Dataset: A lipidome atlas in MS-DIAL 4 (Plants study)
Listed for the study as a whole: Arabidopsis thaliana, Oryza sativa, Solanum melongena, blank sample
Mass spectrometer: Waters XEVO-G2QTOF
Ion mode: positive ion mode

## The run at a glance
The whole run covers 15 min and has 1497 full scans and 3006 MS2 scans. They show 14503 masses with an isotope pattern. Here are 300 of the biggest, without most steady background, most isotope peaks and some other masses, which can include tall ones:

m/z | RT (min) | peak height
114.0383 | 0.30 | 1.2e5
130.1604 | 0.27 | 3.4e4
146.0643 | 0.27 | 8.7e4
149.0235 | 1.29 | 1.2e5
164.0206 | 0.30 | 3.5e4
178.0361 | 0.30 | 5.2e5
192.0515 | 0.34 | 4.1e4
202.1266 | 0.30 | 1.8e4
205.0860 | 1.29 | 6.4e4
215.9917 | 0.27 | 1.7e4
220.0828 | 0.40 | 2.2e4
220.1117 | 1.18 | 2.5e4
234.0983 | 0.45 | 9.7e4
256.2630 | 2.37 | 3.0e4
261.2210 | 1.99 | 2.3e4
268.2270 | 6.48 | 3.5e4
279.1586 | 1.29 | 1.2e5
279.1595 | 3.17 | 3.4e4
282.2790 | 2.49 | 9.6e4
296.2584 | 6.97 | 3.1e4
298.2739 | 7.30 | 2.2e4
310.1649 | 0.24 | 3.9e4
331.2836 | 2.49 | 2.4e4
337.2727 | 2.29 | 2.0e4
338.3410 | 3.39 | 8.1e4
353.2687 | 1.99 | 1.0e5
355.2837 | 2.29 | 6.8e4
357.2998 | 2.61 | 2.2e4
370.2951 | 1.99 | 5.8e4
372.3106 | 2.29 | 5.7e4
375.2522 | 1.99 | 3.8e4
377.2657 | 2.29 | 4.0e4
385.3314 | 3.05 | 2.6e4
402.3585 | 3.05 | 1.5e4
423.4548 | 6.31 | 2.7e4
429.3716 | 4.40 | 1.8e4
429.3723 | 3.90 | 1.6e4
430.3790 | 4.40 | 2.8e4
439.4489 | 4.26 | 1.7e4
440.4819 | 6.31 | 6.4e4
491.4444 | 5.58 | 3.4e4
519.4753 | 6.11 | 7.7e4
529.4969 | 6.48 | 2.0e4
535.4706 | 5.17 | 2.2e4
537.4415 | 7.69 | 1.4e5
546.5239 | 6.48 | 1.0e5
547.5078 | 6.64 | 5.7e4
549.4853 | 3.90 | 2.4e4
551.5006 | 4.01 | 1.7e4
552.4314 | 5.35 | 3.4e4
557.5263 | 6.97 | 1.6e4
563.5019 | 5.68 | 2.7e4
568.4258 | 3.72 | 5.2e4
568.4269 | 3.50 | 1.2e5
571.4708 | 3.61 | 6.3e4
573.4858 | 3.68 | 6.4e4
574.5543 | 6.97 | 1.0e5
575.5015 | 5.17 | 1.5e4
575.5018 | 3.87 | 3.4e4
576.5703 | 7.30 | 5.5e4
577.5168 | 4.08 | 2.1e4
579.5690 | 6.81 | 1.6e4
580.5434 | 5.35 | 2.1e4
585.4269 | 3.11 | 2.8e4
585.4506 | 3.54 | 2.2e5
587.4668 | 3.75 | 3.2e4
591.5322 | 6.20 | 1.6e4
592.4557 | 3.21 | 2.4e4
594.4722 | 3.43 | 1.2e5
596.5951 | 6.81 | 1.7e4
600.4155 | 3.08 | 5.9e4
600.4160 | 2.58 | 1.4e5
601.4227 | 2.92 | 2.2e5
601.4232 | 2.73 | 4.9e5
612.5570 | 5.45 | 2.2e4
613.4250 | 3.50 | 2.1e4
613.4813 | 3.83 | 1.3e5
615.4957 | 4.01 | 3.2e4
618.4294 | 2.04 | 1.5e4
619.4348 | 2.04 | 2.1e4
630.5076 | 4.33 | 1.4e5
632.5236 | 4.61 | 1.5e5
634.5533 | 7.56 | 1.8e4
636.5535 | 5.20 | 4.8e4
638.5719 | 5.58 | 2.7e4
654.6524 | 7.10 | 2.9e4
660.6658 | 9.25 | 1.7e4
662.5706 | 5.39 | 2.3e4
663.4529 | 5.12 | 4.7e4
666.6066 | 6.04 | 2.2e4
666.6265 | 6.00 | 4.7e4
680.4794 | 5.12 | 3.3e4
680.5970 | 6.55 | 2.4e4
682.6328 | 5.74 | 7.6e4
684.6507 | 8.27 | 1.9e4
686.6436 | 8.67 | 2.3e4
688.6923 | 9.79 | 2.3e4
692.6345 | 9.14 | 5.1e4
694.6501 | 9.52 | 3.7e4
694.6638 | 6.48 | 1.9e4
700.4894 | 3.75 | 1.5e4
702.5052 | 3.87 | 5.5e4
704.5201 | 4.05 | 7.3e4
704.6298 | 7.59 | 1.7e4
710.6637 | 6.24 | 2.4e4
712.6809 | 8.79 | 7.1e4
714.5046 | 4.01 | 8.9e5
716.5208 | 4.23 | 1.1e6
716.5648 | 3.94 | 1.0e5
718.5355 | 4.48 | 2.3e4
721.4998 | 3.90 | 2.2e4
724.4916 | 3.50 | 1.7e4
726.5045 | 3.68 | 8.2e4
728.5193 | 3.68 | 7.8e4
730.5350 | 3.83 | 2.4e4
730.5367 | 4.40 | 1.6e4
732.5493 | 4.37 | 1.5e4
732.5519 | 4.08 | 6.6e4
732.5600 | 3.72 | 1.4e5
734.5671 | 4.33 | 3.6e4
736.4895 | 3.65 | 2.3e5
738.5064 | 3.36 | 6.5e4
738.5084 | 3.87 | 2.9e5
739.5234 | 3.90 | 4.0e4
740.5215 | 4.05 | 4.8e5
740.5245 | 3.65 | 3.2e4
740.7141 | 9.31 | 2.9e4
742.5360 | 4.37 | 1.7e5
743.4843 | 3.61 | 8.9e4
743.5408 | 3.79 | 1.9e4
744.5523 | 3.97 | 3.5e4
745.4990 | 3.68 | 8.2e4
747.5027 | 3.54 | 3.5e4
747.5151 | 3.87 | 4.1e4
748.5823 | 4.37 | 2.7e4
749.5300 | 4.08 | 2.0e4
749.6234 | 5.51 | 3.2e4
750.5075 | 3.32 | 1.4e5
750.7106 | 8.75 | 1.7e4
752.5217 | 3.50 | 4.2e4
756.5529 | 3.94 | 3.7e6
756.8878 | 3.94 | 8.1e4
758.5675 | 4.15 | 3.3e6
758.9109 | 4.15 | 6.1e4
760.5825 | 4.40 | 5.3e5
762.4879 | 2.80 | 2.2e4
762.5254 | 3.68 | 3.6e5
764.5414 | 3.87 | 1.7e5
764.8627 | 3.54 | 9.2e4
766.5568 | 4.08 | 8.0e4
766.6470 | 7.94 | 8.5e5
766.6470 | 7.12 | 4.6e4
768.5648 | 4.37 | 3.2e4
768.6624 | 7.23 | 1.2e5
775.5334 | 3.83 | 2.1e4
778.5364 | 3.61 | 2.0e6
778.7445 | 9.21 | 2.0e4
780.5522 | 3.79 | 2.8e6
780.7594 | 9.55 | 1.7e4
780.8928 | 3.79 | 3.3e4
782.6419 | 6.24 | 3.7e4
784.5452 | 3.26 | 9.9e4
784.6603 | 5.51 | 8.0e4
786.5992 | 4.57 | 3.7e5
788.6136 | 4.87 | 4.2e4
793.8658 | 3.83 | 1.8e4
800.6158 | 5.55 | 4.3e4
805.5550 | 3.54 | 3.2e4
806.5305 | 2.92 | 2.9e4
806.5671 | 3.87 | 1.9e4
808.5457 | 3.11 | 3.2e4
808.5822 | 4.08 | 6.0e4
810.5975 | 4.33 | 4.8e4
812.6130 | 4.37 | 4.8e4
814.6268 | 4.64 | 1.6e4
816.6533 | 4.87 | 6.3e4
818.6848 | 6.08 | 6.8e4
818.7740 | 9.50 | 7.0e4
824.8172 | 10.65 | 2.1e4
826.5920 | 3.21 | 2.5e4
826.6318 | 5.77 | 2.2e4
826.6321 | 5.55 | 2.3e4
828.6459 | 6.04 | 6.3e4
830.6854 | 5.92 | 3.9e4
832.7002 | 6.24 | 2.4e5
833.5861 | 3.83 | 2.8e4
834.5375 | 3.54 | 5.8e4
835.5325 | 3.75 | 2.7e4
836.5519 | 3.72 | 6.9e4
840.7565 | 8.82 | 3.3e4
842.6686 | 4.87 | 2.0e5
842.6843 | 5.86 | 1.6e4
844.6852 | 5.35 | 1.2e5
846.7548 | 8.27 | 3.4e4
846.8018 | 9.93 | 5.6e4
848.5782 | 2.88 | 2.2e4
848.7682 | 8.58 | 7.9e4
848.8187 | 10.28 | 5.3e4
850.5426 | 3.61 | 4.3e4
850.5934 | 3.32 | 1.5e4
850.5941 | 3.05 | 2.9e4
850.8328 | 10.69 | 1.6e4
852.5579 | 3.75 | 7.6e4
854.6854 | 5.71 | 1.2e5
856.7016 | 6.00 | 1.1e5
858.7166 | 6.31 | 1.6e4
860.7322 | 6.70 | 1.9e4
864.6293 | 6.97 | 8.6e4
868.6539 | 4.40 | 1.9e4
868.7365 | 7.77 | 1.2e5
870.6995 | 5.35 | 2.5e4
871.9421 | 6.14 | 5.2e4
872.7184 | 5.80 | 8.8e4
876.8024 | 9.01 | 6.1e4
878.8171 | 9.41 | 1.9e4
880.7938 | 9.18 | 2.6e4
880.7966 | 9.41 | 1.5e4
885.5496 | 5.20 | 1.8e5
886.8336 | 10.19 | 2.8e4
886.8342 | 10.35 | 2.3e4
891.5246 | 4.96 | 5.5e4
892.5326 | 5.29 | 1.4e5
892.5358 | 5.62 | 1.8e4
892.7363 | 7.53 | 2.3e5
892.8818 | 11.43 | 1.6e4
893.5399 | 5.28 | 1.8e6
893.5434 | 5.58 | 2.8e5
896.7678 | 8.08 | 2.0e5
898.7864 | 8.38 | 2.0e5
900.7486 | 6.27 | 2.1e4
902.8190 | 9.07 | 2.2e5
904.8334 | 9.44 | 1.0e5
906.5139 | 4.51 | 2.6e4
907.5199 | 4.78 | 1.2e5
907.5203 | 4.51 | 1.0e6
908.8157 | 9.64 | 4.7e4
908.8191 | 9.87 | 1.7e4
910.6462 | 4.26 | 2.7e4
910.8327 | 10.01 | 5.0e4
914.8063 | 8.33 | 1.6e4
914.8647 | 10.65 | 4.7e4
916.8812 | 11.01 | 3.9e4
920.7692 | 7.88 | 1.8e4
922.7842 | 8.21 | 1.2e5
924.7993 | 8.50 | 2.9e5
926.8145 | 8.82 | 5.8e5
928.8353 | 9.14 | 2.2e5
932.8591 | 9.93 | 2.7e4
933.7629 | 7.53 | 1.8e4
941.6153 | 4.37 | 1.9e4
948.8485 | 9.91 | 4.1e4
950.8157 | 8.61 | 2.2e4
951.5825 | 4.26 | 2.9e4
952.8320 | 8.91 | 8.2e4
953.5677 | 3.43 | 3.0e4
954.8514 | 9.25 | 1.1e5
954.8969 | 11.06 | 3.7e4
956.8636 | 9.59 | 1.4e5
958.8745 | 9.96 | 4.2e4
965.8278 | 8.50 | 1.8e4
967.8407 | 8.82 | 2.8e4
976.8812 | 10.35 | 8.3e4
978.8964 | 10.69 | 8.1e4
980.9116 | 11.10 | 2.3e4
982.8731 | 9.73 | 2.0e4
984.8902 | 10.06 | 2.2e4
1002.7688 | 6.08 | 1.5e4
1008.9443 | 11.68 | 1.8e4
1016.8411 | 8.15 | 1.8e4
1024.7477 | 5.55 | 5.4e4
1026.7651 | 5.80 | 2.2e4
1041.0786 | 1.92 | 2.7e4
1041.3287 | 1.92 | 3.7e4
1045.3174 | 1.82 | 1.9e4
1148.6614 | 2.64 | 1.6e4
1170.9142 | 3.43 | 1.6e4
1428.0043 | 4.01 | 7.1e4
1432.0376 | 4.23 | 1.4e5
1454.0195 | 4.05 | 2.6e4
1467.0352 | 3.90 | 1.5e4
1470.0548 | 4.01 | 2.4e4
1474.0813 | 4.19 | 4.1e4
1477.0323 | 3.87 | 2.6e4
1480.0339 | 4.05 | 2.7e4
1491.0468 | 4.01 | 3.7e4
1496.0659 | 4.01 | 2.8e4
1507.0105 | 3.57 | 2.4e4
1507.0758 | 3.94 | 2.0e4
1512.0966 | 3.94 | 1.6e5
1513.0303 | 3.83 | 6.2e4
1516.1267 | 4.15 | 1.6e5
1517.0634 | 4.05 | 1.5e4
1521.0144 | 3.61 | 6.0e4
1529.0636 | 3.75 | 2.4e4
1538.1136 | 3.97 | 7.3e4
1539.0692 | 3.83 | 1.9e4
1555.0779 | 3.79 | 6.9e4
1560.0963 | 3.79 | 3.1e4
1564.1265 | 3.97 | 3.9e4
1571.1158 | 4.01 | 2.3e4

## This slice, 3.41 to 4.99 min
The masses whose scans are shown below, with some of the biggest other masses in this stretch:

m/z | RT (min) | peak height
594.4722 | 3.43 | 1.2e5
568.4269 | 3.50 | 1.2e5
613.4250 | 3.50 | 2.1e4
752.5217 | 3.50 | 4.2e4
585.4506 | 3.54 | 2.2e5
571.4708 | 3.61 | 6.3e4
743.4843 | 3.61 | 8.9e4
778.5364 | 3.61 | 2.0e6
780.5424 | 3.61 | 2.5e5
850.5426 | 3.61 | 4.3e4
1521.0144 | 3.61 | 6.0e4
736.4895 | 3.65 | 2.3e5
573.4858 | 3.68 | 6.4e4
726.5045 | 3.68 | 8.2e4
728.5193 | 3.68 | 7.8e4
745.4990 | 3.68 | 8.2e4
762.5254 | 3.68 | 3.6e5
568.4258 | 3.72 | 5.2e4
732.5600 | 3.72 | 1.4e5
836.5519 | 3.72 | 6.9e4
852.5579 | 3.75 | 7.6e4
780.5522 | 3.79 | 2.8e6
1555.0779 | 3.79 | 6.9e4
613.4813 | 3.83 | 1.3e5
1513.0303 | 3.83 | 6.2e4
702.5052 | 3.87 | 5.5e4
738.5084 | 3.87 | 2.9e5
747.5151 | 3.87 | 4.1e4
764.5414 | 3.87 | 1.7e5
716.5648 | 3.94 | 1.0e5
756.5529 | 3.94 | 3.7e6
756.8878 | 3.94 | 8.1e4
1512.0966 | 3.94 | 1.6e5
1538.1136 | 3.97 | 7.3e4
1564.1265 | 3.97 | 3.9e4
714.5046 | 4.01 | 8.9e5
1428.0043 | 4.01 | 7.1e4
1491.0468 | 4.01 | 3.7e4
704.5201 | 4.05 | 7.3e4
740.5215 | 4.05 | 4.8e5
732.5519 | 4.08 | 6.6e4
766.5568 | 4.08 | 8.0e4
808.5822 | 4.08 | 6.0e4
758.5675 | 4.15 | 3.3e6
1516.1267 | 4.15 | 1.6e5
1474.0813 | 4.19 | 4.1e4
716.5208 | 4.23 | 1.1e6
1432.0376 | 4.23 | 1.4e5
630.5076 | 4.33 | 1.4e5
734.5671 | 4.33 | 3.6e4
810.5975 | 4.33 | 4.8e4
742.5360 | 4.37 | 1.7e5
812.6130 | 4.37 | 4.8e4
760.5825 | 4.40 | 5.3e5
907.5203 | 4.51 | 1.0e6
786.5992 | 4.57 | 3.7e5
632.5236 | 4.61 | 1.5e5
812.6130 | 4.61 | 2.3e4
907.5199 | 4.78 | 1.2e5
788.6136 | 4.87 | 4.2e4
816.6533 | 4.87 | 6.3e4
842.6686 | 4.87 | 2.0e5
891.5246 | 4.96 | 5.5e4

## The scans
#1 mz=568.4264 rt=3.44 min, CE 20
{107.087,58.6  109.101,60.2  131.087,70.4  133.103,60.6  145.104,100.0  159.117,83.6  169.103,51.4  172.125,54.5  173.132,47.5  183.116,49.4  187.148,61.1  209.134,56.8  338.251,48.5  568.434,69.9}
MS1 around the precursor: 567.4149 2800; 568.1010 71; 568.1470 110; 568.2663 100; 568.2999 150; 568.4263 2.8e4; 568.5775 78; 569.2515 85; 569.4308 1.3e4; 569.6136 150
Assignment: By mass alone: 173.132 C13H17+, 159.117 C12H15+, 131.087 C10H11+.

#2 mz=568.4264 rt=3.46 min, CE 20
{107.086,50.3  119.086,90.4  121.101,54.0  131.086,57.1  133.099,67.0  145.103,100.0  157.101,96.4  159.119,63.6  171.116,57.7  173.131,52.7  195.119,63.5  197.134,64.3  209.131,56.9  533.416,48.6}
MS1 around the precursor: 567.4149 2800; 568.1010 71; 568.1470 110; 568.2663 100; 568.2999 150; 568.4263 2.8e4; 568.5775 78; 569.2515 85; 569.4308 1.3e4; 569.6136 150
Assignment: By mass alone: 157.101 C12H13+, 131.086 C10H11+, 119.086 C9H11+, 107.086 C8H11+.

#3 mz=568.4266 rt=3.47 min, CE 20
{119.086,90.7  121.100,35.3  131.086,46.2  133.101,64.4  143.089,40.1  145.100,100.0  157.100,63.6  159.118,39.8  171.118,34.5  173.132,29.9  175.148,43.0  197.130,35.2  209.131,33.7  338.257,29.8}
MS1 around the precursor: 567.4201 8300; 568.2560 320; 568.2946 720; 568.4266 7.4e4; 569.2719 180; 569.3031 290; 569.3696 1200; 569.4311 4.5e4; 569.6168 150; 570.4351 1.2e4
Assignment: By mass alone: 173.132 C13H17+, 131.086 C10H11+, 119.086 C9H11+.

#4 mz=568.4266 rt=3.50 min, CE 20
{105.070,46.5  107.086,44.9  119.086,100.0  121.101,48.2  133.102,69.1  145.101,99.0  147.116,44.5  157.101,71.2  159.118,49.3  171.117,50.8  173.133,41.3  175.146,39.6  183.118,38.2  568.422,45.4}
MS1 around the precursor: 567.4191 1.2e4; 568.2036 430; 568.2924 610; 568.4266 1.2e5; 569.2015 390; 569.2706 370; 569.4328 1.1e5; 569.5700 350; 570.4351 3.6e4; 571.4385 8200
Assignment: By mass alone: 173.133 C13H17+, 171.117 C13H15+, 157.101 C12H13+, 145.101 C11H13+, 133.102 C10H13+, 119.086 C9H11+, 107.086 C8H11+, 105.070 C8H9+.

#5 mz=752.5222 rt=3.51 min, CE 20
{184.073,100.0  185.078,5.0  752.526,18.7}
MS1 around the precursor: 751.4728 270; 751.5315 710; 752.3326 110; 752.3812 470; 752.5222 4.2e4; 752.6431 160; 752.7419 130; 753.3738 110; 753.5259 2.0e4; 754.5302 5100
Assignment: Lipid PC 34:5 (C42H74NO8P, [M+H]+); chains and positions are not fixed.
Fragment ions: 752.526 C42H75NO8P+ (precursor); 184.073 C5H15NO4P+

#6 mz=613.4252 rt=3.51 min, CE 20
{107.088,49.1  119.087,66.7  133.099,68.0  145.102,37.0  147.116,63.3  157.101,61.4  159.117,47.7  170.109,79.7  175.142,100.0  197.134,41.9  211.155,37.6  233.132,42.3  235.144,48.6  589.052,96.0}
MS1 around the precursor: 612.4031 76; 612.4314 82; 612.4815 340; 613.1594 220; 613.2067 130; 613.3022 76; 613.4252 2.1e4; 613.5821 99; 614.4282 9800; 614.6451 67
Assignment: Best ion formula, uncertain: C41H57O4+. Much of the strong signal is not assigned to this ion.

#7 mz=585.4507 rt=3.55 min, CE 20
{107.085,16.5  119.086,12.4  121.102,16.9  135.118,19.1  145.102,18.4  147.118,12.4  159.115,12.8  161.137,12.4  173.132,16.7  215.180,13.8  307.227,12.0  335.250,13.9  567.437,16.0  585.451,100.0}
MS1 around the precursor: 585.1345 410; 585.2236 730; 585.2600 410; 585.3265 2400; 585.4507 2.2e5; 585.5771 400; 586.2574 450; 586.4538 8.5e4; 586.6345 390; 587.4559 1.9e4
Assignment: Best ion formula, uncertain: C37H61O5+.
Fragment ions: 585.451 C37H61O5+ (precursor); 567.437 C37H59O4+; 307.227 C19H31O3+; 215.180 C16H23+; 173.132 C13H17+; 159.115 C12H15+; 147.118 C11H15+; 145.102 C11H13+; 119.086 C9H11+; 107.085 C8H11+

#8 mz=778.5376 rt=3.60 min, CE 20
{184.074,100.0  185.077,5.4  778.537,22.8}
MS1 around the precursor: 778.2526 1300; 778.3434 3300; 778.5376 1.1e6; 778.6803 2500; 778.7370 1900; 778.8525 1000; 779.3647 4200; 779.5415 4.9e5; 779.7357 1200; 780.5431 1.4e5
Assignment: phosphatidylcholine; PC 36:6; C44H76NO8P; [M+H]+.
Fragment ions: 778.537 C44H77NO8P+ (precursor); 184.074 C5H15NO4P+

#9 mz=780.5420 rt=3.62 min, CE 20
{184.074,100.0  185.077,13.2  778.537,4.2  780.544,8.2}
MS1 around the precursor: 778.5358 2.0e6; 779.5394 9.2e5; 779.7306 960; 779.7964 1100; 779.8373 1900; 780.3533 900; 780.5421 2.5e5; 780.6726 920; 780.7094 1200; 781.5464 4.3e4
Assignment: Probably PC 36:6, C44H76NO8P, as [M+H]+. What was isolated is the M+2 isotope of that ion.

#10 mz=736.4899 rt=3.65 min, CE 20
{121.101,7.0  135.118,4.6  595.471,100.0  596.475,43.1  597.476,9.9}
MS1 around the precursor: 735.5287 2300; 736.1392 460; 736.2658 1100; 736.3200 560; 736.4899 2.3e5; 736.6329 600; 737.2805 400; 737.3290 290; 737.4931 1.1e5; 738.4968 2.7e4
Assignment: phosphatidylethanolamine; PE 36:6; C41H70NO8P; [M+H]+. Sum composition; the individual chains are not resolved.
Fragment ions: 595.471 C39H63O4+

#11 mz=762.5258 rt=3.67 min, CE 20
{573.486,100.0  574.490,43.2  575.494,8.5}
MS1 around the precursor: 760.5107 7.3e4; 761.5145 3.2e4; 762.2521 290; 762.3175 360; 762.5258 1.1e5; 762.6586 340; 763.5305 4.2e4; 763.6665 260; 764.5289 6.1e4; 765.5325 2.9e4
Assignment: Lipid: PG 34:3 (C40H73O10P, [M+NH4]+).
Fragment ions: 573.486 C37H65O4+

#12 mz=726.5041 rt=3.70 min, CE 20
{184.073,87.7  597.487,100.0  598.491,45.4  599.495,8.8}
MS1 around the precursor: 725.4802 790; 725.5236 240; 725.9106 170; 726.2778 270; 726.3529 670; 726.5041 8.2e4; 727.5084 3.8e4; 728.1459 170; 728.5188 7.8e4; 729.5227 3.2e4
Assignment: The ion is C40H73NO8P+. Likely class: Glycerophospholipids.
Fragment ions: 184.073 C5H15NO4P+

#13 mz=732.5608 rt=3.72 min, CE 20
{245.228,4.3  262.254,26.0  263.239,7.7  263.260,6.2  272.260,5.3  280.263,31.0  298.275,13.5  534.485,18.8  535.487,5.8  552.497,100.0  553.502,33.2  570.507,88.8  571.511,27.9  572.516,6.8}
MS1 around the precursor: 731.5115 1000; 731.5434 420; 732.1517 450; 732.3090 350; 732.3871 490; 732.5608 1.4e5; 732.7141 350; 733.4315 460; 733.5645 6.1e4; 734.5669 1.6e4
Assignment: Ion C40H78NO10+, likely [M+H]+ of C40H77NO10; structure open. Likely class: Sphingolipids.
Fragment ions: 570.507 C34H68NO5+; 552.497 C34H66NO4+; 534.485 C34H64NO3+; 298.275 C18H36NO2+; 280.263 C18H34NO+; 272.260 C16H34NO2+; 262.254 C18H32N+; 245.228 C18H29+

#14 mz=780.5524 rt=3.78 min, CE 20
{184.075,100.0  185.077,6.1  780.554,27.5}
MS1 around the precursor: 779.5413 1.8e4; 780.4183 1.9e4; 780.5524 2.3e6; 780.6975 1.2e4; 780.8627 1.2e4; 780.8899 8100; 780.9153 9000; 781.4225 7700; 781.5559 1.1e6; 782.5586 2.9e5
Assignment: PC 36:5, C44H78NO8P, [M+H]+; phosphatidylcholine by its class-specific fragments.
Fragment ions: 780.554 C44H79NO8P+ (precursor); 184.075 C12H10NO+

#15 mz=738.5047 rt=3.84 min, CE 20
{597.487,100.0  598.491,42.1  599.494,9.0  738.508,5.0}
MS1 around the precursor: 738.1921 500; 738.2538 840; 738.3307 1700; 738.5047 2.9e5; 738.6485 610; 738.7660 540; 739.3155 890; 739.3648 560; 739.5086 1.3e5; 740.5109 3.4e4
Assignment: PE 36:5, C41H72NO8P, [M+H]+; phosphatidylethanolamine by its class-specific fragments.
Fragment ions: 738.508 C41H73NO8P+ (precursor); 597.487 C39H65O4+

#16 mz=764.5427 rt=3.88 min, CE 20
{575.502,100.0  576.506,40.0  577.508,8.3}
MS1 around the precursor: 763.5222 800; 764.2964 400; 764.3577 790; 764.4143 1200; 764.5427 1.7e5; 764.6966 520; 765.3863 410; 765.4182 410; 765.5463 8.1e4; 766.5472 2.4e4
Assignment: Fragments are those of a phosphatidylglycerol (or its isomer BMP). Mass fits PG 34:2, C40H75O10P, as [M+NH4]+.
Fragment ions: 575.502 C37H67O4+

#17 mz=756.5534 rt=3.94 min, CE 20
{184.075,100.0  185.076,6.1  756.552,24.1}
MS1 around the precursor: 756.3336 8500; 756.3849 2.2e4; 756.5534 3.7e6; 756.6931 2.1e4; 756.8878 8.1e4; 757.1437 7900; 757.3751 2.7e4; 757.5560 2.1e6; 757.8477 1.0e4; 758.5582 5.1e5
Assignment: PC 34:3, C42H78NO8P, [M+H]+; phosphatidylcholine by its class-specific fragments.
Fragment ions: 756.552 C42H79NO8P+ (precursor); 184.075 C12H10NO+

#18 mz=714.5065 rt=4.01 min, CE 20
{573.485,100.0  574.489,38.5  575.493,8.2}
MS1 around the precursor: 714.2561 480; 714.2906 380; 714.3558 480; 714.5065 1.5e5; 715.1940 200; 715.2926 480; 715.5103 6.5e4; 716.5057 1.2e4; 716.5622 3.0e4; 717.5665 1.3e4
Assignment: phosphatidylethanolamine; PE 34:3; C39H72NO8P; [M+H]+.
Fragment ions: 573.485 C37H65O4+

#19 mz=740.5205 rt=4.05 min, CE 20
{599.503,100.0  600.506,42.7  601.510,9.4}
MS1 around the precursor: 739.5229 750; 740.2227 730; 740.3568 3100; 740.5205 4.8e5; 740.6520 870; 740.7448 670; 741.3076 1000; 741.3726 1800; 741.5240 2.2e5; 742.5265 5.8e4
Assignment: Fragments are those of a phosphatidylethanolamine. Mass fits PE 36:4, C41H74NO8P, as [M+H]+. Only the total of carbons and double bonds is known.
Fragment ions: 599.503 C39H67O4+

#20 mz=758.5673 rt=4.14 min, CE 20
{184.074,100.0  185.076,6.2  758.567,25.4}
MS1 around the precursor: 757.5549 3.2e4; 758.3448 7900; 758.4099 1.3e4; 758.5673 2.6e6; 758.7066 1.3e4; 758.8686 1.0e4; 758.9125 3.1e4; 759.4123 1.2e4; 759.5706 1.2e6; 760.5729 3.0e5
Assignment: Level 3: PC 34:2 | C42H80NO8P | [M+H]+.

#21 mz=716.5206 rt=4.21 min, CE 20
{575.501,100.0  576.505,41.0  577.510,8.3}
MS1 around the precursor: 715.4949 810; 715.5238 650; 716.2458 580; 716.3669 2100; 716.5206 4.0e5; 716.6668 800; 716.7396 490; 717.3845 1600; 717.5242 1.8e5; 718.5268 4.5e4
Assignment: [M+H]+ of PE 34:2, C39H74NO8P (rule-based lipid annotation).
Fragment ions: 575.501 C37H67O4+

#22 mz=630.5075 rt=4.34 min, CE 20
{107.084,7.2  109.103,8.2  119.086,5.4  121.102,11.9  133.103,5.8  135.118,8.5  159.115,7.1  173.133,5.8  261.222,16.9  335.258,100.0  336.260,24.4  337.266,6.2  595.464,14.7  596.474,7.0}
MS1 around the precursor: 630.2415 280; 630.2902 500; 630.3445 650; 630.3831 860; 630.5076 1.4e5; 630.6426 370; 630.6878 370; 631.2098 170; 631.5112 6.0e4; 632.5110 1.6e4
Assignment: C39H64O5, seen as [M+NH4]+: DG 18:3_18:3. Chain lengths come from the fragments; sn-positions and double-bond positions are open. Belongs to diacylglycerol.
Fragment ions: 335.258 C21H35O3+; 261.222 C18H29O+; 173.133 C13H17+; 119.086 C9H11+; 107.084 C8H11+

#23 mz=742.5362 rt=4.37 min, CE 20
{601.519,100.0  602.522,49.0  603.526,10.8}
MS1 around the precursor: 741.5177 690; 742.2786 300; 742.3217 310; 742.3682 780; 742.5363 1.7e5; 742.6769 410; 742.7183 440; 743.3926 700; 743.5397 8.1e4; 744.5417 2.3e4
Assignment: Fragments are those of a phosphatidylethanolamine. Mass fits PE 36:3, C41H76NO8P, as [M+H]+.
Fragment ions: 601.519 C39H69O4+

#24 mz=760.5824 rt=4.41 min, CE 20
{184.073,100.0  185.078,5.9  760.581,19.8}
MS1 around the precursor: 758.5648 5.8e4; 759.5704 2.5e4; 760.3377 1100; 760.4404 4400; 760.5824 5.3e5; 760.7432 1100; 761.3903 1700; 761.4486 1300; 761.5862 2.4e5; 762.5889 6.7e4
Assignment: Ion C42H83NO8P+, likely [M+H]+ of C42H82NO8P; structure open. Likely class: Glycerophospholipids.
Fragment ions: 760.581 C42H83NO8P+ (precursor); 184.073 C5H15NO4P+

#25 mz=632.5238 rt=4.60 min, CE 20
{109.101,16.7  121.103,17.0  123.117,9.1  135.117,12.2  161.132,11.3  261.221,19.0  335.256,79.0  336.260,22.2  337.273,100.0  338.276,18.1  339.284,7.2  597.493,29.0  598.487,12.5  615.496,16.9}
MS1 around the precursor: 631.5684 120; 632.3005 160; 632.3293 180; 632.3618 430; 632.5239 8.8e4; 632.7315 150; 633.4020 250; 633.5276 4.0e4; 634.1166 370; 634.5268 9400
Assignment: Lipid: DG 18:2_18:3 (C39H66O5, [M+NH4]+). Chain lengths come from the fragments; sn-positions and double-bond positions are open.
Fragment ions: 615.496 C39H67O5+; 598.487 C38H64NO4+; 337.273 C21H37O3+; 335.256 C21H35O3+; 261.221 C18H29O+; 161.132 C12H17+; 123.117 C9H15+; 109.101 C8H13+

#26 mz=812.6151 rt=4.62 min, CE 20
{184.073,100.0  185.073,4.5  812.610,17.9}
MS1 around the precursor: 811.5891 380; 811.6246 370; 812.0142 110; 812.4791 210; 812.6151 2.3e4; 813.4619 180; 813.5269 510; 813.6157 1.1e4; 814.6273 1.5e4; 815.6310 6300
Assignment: [M+H]+ of PC 38:3, C46H86NO8P (rule-based lipid annotation). Only the total of carbons and double bonds is known.
Fragment ions: 812.610 C46H87NO8P+ (precursor); 184.073 C5H15NO4P+

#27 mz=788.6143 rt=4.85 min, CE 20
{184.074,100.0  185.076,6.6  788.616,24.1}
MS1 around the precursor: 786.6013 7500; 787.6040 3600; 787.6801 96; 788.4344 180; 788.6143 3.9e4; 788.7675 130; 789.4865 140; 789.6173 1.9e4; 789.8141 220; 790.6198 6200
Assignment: phosphatidylcholine; PC 36:1; C44H86NO8P; [M+H]+.
Fragment ions: 788.616 C44H87NO8P+ (precursor); 184.074 C5H15NO4P+

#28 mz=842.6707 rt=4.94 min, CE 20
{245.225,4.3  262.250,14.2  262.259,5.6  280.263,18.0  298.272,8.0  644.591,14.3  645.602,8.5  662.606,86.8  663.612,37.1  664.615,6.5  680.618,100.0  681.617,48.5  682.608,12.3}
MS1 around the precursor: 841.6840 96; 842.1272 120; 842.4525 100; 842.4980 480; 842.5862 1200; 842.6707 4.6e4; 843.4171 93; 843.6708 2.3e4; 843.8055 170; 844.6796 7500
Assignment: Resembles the [M+H]+ spectrum of HexCer 42:1;O4 (m/z 844.6872); the precursor differs by -H2. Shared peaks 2, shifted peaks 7. So [M+H]+ of C48H91NO10. Treat the relationship as a lead only.
Fragment ions: 680.618 C42H82NO5+; 662.606 C42H80NO4+; 298.272 C18H36NO2+; 280.263 C18H34NO+

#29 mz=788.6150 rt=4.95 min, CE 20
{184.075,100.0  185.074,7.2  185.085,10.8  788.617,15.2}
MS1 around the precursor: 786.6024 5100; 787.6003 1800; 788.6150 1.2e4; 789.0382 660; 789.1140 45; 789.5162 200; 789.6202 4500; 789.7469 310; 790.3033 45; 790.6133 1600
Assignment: Fragments are those of a phosphatidylcholine. Mass fits PC 36:1, C44H86NO8P, as [M+H]+. Only the total of carbons and double bonds is known.

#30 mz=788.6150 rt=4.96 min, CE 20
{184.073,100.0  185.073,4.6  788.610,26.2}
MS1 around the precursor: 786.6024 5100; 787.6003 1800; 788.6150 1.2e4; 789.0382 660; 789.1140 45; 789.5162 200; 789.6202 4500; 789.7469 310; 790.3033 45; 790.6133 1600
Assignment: Lipid: PC 36:1 (C44H86NO8P, [M+H]+).
Fragment ions: 788.610 C44H87NO8P+ (precursor); 184.073 C5H15NO4P+

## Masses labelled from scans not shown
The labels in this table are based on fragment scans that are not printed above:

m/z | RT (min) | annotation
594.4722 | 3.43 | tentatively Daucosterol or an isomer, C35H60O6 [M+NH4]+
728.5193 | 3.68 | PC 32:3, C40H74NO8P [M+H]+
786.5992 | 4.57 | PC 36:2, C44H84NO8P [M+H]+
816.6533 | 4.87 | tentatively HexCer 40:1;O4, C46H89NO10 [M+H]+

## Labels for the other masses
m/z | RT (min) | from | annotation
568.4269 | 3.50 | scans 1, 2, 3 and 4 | unlabelled
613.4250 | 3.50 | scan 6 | tentatively C41H57O4+ (the spectrum may be mixed)
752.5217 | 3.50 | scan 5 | PC 34:5, C42H74NO8P [M+H]+
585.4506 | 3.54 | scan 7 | tentatively C37H61O5+
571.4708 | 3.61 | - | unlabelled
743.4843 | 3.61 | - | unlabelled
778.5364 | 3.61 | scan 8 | PC 36:6, C44H76NO8P [M+H]+
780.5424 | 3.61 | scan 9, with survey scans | probably an isotope peak of 778.5364
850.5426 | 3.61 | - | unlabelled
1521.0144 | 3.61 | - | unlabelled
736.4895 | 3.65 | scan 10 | PE 36:6, C41H70NO8P [M+H]+
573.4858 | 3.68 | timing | probably an in-source fragment of the molecule that gives 762.5254 (PG 34:3 or its isomer BMP)
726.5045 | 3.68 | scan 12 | C40H73NO8P+
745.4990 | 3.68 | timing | probably [M+H]+ of the molecule that gives 762.5254 (PG 34:3 or its isomer BMP)
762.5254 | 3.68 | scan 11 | PG 34:3 or its isomer BMP, C40H73O10P [M+NH4]+
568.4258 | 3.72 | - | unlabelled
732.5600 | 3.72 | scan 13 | probably C40H77NO10 [M+H]+
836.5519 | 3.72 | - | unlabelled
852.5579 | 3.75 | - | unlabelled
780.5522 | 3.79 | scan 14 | PC 36:5, C44H78NO8P [M+H]+
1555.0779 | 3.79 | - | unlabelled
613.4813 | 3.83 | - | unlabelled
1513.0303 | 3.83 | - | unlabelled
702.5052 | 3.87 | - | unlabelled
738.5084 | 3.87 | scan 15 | PE 36:5, C41H72NO8P [M+H]+
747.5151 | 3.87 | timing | probably [M+H]+ of the molecule that gives 764.5414 (PG 34:2 or its isomer BMP)
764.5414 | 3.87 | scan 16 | PG 34:2 or its isomer BMP, C40H75O10P [M+NH4]+
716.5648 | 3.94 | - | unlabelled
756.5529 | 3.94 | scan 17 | PC 34:3, C42H78NO8P [M+H]+
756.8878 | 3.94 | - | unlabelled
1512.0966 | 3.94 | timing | probably [2M+H]+ of the molecule that gives 756.5529 (PC 34:3)
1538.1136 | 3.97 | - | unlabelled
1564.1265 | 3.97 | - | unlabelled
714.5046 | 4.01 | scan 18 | PE 34:3, C39H72NO8P [M+H]+
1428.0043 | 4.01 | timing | probably [2M+H]+ of the molecule that gives 714.5046 (PE 34:3)
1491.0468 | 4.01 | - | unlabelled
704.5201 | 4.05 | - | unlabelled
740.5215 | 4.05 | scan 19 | PE 36:4, C41H74NO8P [M+H]+
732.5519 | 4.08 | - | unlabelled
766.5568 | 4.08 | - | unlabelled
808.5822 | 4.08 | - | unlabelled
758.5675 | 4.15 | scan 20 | PC 34:2, C42H80NO8P [M+H]+
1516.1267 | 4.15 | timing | probably [2M+H]+ of the molecule that gives 758.5675 (PC 34:2)
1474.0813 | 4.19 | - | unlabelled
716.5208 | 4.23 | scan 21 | PE 34:2, C39H74NO8P [M+H]+
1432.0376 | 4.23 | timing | probably [2M+H]+ of the molecule that gives 716.5208 (PE 34:2)
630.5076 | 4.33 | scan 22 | putatively DG 18:3_18:3, C39H64O5 [M+NH4]+
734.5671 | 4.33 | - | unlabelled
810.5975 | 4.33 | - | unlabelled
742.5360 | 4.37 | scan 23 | PE 36:3, C41H76NO8P [M+H]+
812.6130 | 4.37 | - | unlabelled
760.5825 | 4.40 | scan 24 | probably C42H82NO8P [M+H]+
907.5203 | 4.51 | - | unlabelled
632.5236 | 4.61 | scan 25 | DG 18:2_18:3, C39H66O5 [M+NH4]+
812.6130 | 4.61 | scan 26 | PC 38:3, C46H86NO8P [M+H]+
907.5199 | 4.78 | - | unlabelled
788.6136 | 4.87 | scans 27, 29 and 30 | PC 36:1, C44H86NO8P [M+H]+
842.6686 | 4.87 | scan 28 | probably C48H91NO10 [M+H]+
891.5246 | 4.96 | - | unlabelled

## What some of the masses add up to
- At 3.68 min, 3 masses probably come from one molecule, PG 34:3 or its isomer BMP (C40H73O10P): 762.5254 [M+NH4]+, 745.4990 [M+H]+ and 573.4858 fragment.
- At 3.87 min, 2 masses probably come from one molecule, PG 34:2 or its isomer BMP (C40H75O10P): 764.5414 [M+NH4]+ and 747.5151 [M+H]+.
- At 3.94 min, 2 masses probably come from one molecule, PC 34:3 (C42H78NO8P): 756.5529 [M+H]+ and 1512.0966 [2M+H]+.
- At 4.01 min, 2 masses probably come from one molecule, PE 34:3 (C39H72NO8P): 714.5046 [M+H]+ and 1428.0043 [2M+H]+.
- At 4.15 min, 2 masses probably come from one molecule, PC 34:2 (C42H80NO8P): 758.5675 [M+H]+ and 1516.1267 [2M+H]+.
- At 4.23 min, 2 masses probably come from one molecule, PE 34:2 (C39H74NO8P): 716.5208 [M+H]+ and 1432.0376 [2M+H]+.